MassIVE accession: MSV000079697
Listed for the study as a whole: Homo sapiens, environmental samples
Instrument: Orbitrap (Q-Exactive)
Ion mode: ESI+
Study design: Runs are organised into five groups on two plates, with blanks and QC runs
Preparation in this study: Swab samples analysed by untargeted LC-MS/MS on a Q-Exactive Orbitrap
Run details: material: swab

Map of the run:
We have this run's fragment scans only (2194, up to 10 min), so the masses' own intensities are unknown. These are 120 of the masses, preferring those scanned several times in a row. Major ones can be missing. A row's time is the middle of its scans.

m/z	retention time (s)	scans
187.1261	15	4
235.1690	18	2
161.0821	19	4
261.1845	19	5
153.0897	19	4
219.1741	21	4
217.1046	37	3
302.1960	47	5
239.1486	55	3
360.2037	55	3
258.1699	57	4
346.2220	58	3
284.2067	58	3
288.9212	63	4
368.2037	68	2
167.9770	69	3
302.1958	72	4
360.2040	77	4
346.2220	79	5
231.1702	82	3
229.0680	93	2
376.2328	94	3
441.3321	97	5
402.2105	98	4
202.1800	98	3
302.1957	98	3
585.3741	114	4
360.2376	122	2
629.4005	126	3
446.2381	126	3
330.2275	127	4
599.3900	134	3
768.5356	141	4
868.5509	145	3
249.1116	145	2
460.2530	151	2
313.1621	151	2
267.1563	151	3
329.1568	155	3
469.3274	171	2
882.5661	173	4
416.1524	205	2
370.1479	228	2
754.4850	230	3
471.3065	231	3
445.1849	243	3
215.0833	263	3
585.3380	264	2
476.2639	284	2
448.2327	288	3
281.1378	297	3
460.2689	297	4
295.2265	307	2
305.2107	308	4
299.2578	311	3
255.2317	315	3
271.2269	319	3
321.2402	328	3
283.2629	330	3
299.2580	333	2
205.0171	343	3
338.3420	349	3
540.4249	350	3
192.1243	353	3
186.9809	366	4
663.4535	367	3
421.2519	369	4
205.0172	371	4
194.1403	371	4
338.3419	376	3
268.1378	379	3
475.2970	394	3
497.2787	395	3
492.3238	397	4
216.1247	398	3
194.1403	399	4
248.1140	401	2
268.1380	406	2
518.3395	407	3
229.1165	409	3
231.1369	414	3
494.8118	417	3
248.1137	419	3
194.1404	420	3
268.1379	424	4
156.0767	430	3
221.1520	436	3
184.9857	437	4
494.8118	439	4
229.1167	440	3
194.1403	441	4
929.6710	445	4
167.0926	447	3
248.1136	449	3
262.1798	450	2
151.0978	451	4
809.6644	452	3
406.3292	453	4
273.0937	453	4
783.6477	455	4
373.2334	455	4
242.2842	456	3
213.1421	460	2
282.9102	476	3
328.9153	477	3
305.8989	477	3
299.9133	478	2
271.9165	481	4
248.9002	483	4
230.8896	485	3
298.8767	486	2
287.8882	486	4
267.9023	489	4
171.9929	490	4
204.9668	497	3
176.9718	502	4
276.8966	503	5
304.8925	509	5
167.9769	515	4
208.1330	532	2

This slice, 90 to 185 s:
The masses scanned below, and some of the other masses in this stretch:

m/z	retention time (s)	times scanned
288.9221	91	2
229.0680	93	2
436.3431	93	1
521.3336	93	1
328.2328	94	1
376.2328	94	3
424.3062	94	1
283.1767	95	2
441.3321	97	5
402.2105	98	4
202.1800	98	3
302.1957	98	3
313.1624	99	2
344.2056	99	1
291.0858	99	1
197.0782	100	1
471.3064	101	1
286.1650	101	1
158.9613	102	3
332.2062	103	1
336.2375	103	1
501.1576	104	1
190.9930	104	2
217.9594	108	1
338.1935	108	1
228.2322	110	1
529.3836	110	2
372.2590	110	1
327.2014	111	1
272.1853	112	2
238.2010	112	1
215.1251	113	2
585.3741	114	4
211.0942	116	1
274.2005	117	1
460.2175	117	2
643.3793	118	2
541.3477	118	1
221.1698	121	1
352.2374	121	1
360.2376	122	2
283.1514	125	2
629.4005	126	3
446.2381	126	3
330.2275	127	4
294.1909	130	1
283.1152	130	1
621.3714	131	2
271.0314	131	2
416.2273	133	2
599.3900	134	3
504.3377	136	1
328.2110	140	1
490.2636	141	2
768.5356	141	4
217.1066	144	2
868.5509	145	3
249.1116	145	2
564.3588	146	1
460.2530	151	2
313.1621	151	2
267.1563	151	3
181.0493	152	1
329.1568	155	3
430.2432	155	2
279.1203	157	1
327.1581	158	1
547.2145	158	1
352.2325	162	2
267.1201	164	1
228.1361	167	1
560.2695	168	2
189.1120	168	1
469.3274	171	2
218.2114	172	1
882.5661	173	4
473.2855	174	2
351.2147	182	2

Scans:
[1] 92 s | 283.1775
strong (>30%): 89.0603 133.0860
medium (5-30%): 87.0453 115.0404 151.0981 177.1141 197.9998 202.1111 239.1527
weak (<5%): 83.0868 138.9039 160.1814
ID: Low-mass fragments fit 151.0981 C7H11N4+, 133.0860 C6H13O3+, 89.0603 C4H9O2+. Possible markers: 133.0860 (polyethylene glycol unit), 89.0603 (polyethylene glycol unit). Tentative formulas, best first: C13H23N4O3+, score 0.10. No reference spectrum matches.

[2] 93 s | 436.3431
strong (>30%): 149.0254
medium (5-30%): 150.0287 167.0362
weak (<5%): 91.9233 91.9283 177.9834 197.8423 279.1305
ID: The ion is C26H46NO4+. This scan alone may not settle the call.

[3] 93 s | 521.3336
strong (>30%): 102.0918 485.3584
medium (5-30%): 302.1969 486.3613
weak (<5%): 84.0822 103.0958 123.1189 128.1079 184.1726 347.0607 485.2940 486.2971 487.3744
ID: Losses from the precursor: HCl to 485.3584. Low-mass fragments fit 102.0918 C5H12NO+. Formula: undetermined. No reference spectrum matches.

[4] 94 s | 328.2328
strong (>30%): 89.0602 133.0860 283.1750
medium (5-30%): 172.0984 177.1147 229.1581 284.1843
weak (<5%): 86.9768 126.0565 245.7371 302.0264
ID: Losses from the precursor: C2H7N to 283.1750. [M+NH4]+ of C14H30O7; best candidate, uncertain: CCOCCOCCOCCOCCOCCOCCO. Estimated probability 0.61. Likely class: Organooxygen compounds.
Structure candidates for C14H30O7 [M+NH4]+, most likely first:
  CCOCCOCCOCCOCCOCCOCCO 61%
  something else 39%

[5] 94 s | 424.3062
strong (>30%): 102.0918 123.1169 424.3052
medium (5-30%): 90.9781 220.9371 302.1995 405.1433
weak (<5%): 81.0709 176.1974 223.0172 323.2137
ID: Ion formula probably C24H42NO5+. Estimated probability 0.53.

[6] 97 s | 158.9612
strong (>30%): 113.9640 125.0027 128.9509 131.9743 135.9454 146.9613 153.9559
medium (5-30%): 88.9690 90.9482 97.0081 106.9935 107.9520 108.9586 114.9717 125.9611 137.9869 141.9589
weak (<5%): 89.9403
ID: Reads as inorganic or metal-containing ion. Estimated probability 0.80.

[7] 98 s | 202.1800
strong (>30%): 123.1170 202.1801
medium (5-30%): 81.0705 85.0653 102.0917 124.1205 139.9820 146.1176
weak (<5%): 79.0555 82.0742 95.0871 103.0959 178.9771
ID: Losses from the precursor: C4H8 to 146.1176. [M+H]+ of C11H23NO2, probably 4-Hydroxy-1-(2-hydroxyethyl)-2,2,6,6-tetramethylpiperidine, CC1(C)CC(O)CC(C)(C)N1CCO. Estimated probability 0.79.
Structure candidates for C11H23NO2 [M+H]+, most likely first:
  4-Hydroxy-1-(2-hydroxyethyl)-2,2,6,6-tetramethylpiperidine, CC1(C)CC(O)CC(C)(C)N1CCO 79%
  1-(1-hydroxyethyl)-2,2,6,6-tetramethylpiperidin-4-ol, CC(O)N1C(C)(C)CC(O)CC1(C)C 5%
  something else 16%

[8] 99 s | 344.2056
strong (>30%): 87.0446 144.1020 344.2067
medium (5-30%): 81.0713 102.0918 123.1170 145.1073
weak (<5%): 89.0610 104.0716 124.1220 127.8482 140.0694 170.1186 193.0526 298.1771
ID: Ion formula probably C17H30NO6+. Estimated probability 0.50.
Structure candidates for C17H29NO6 [M+H]+, most likely first:
  CC(=O)OCCN1C(C)(C)CC(OC(=O)CCC(=O)O)CC1(C)C (in silico) 13%
  something else 87%

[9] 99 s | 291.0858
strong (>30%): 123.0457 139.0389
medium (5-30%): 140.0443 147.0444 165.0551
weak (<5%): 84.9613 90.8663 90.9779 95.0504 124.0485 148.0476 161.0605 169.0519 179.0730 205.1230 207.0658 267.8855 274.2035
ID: C15H15O6+; most likely C15H14O6 as [M+H]+. No structure assigned. This scan alone may not settle the call. Estimated probability 0.82.
Structure candidates for C15H14O6 [M+H]+, most likely first:
  epicatechin, Oc1cc(O)c2c(c1)OC(c1ccc(O)c(O)c1)C(O)C2 31%
  2-(2,3-dihydroxyphenyl)-3,4-dihydro-2H-chromene-3,5,7-triol, Oc1cc(O)c2c(c1)OC(c1cccc(O)c1O)C(O)C2 4%
  something else 65%

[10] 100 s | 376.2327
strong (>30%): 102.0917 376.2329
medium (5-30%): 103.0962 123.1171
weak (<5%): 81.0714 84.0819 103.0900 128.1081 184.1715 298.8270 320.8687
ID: Low-mass fragments fit 123.1171 C9H15+, 102.0917 C5H12NO+. Tentative formulas, best first: C18H34NO7+, score 0.44. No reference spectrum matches.

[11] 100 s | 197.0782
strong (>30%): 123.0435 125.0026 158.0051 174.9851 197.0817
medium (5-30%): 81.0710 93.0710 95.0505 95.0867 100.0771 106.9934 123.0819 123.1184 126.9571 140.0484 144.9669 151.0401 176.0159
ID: Ion formula probably C8H14NaO4+. Some main peaks are unassigned, so the spectrum may be mixed.

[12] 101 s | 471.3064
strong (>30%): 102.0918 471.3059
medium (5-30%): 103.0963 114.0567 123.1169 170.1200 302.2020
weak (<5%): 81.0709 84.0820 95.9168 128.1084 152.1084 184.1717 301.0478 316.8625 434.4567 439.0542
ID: Low-mass fragments fit 123.1169 C9H15+, 102.0918 C5H12NO+. Tentative formulas, best first: C24H43N2O7+, score 0.22. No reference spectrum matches.

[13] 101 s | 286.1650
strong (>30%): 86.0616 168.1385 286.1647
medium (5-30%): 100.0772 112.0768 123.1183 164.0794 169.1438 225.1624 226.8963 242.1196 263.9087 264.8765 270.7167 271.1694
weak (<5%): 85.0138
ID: Ion formula probably C14H24NO5+. This scan alone may not settle the call.

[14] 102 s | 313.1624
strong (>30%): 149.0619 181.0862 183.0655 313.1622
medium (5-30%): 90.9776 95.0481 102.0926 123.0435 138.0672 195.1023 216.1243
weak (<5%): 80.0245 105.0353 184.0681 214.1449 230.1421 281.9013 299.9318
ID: Ion formula probably C14H26NaO6+. This scan alone may not settle the call. Some main peaks are unassigned, so the spectrum may be mixed.

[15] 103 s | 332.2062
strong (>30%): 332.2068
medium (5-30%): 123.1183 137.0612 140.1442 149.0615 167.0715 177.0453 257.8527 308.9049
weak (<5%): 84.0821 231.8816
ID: Ion formula probably C16H30NO6+. This scan alone may not settle the call.

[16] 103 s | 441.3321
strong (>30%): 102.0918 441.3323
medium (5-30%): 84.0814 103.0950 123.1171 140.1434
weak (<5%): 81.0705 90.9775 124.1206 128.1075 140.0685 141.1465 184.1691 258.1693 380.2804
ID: C24H45N2O5+; most likely C24H44N2O5 as [M+H]+. No structure assigned. Estimated probability 0.90. Likely class: Piperidines.
Structure candidates for C24H44N2O5 [M+H]+, most likely first:
  CC1(C)CC(OC(=O)CCC(=O)OC2CC(C)(C)N(CCO)C(C)(C)C2)CC(C)(C)N1 (in silico) 16%
  something else 84%

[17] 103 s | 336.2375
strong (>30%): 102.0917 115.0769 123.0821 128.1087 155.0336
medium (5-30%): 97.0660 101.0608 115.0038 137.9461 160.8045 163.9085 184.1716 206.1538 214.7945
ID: The ion is C16H34NO6+. This scan alone may not settle the call. Estimated probability 0.96.

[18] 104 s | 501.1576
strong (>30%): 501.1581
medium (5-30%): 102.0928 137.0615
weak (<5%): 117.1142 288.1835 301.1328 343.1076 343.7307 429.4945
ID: The ion is C20H30NaO13+. This scan alone may not settle the call.

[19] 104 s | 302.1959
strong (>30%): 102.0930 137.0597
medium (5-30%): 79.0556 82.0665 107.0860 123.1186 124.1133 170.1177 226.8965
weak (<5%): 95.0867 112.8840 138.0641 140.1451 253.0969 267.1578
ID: Ion formula probably C15H28NO5+. Estimated probability 0.51.

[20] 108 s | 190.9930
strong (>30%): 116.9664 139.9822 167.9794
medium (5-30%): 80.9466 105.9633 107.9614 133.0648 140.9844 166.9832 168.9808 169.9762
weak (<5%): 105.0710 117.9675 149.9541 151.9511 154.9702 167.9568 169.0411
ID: Reads as inorganic or metal-containing ion. Estimated probability 0.80.

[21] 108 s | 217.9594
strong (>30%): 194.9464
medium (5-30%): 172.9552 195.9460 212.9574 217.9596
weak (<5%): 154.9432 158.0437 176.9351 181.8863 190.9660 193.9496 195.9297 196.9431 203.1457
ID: Reads as inorganic or metal-containing ion. Estimated probability 0.80.

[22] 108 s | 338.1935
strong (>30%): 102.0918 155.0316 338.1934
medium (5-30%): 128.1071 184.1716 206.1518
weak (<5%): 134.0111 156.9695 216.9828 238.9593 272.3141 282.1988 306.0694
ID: Losses from the precursor: C5H8O4 to 206.1518. Ion formula probably C16H29NNaO5+. Estimated probability 0.64.
Structure candidates for C16H29NO5 [M+Na]+, most likely first:
  COC(=O)CCC(=O)OC1CC(C)(C)N(CCO)C(C)(C)C1 (in silico) 12%
  something else 88%

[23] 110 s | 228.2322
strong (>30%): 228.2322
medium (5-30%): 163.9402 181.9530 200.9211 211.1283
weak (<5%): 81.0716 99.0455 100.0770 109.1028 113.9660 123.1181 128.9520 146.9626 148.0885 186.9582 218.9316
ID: Reads as inorganic or metal-containing ion. This scan alone may not settle the call. Estimated probability 0.78.

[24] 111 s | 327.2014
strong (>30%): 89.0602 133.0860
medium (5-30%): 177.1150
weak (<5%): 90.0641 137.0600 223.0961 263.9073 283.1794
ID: [M+H]+ of C14H30O8; best candidate, uncertain: heptaethylene glycol, OCCOCCOCCOCCOCCOCCOCCO. Estimated probability 0.66. Likely class: Organooxygen compounds.
Structure candidates for C14H30O8 [M+H]+, most likely first:
  heptaethylene glycol, OCCOCCOCCOCCOCCOCCOCCO 66%
  something else 34%

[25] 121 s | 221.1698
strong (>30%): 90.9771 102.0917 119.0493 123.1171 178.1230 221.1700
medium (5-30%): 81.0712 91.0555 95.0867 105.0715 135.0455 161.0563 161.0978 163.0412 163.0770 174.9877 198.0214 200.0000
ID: Low-mass fragments fit 102.0917 C5H12NO+. Formula: undetermined. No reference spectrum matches.

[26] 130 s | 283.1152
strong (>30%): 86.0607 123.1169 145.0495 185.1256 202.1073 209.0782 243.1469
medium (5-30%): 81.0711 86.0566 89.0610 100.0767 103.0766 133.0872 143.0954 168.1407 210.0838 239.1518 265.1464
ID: Ion formula probably C12H20NaO6+. This scan alone may not settle the call.

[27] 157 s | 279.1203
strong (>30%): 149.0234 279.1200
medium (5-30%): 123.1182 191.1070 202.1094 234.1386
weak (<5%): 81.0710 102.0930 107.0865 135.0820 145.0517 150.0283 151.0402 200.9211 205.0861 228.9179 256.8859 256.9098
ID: C13H20NaO5+; most likely C13H20O5 as [M+Na]+. No structure assigned. This ion alone may not settle the call. Estimated probability 0.86.

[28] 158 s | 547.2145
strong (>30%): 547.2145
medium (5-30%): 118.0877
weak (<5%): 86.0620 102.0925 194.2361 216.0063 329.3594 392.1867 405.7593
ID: The ion is C26H36NaO11+. This scan alone may not settle the call.

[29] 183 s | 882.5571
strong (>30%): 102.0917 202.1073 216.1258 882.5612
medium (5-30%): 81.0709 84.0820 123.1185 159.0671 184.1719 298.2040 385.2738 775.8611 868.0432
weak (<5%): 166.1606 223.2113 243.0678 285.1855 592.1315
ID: Low-mass fragments fit 159.0671 C8H7N4+, 102.0917 C5H12NO+. Formula: undetermined. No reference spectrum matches.

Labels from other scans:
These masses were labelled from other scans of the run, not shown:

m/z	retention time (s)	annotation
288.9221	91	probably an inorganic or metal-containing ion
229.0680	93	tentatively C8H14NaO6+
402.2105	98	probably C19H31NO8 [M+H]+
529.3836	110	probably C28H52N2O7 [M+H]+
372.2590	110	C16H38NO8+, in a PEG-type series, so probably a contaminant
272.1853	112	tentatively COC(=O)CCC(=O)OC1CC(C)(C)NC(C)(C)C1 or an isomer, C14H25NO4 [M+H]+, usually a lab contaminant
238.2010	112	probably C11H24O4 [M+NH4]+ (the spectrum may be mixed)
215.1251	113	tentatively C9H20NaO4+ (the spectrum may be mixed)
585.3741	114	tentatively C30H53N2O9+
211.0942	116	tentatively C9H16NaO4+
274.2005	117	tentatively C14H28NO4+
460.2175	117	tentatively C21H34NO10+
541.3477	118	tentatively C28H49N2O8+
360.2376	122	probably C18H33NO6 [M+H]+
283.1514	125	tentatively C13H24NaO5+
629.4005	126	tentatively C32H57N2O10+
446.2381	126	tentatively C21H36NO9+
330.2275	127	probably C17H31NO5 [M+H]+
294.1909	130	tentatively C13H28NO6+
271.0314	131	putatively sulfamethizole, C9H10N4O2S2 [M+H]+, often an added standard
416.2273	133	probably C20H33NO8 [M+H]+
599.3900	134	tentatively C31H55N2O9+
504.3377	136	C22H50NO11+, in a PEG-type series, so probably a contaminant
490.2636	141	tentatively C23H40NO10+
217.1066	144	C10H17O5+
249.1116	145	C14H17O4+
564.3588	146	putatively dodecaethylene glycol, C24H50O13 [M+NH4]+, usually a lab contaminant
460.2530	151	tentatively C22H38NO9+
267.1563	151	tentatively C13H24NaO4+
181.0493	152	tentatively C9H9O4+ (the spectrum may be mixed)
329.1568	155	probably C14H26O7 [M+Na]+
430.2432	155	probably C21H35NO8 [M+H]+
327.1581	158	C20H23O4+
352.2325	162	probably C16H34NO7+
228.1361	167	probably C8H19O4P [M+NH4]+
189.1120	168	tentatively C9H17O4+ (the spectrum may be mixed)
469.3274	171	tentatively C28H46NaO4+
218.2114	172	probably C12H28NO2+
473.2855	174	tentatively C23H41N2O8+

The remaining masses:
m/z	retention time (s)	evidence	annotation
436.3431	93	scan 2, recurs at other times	probably C26H46NO4+ (perhaps background, or a peak's tail)
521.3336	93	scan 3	not assigned
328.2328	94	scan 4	tentatively CCOCCOCCOCCOCCOCCOCCO, C14H30O7 [M+NH4]+, usually a lab contaminant
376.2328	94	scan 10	not assigned
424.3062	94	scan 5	tentatively C24H42NO5+
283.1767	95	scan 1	not assigned
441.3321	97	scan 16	probably C24H44N2O5 [M+H]+
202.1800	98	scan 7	likely 4-Hydroxy-1-(2-hydroxyethyl)-2,2,6,6-tetramethylpiperidine, C11H23NO2 [M+H]+, usually a lab contaminant
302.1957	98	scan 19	tentatively C15H28NO5+
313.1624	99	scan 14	tentatively C14H26NaO6+ (the spectrum may be mixed)
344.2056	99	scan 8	tentatively C17H30NO6+
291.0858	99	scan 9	probably C15H14O6 [M+H]+
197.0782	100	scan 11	tentatively C8H14NaO4+ (the spectrum may be mixed)
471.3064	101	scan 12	not assigned
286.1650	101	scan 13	tentatively C14H24NO5+
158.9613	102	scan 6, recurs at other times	probably an inorganic or metal-containing ion (perhaps background, or a peak's tail)
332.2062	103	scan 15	tentatively C16H30NO6+
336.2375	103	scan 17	probably C16H34NO6+
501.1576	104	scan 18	probably C20H30NaO13+
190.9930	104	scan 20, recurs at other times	probably an inorganic or metal-containing ion (perhaps background, or a peak's tail)
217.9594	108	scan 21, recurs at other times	probably an inorganic or metal-containing ion (perhaps background, or a peak's tail)
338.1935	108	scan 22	tentatively C16H29NNaO5+
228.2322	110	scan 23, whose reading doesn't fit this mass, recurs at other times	not assigned (perhaps background, or a peak's tail)
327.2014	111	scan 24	tentatively heptaethylene glycol, C14H30O8 [M+H]+, usually a lab contaminant
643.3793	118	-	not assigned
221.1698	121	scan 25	not assigned
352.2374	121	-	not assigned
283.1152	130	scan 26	tentatively C12H20NaO6+
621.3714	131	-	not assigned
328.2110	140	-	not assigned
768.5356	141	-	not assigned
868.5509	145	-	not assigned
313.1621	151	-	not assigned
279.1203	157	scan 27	probably C13H20O5 [M+Na]+
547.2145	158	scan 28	probably C26H36NaO11+
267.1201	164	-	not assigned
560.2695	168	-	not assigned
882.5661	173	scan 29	not assigned
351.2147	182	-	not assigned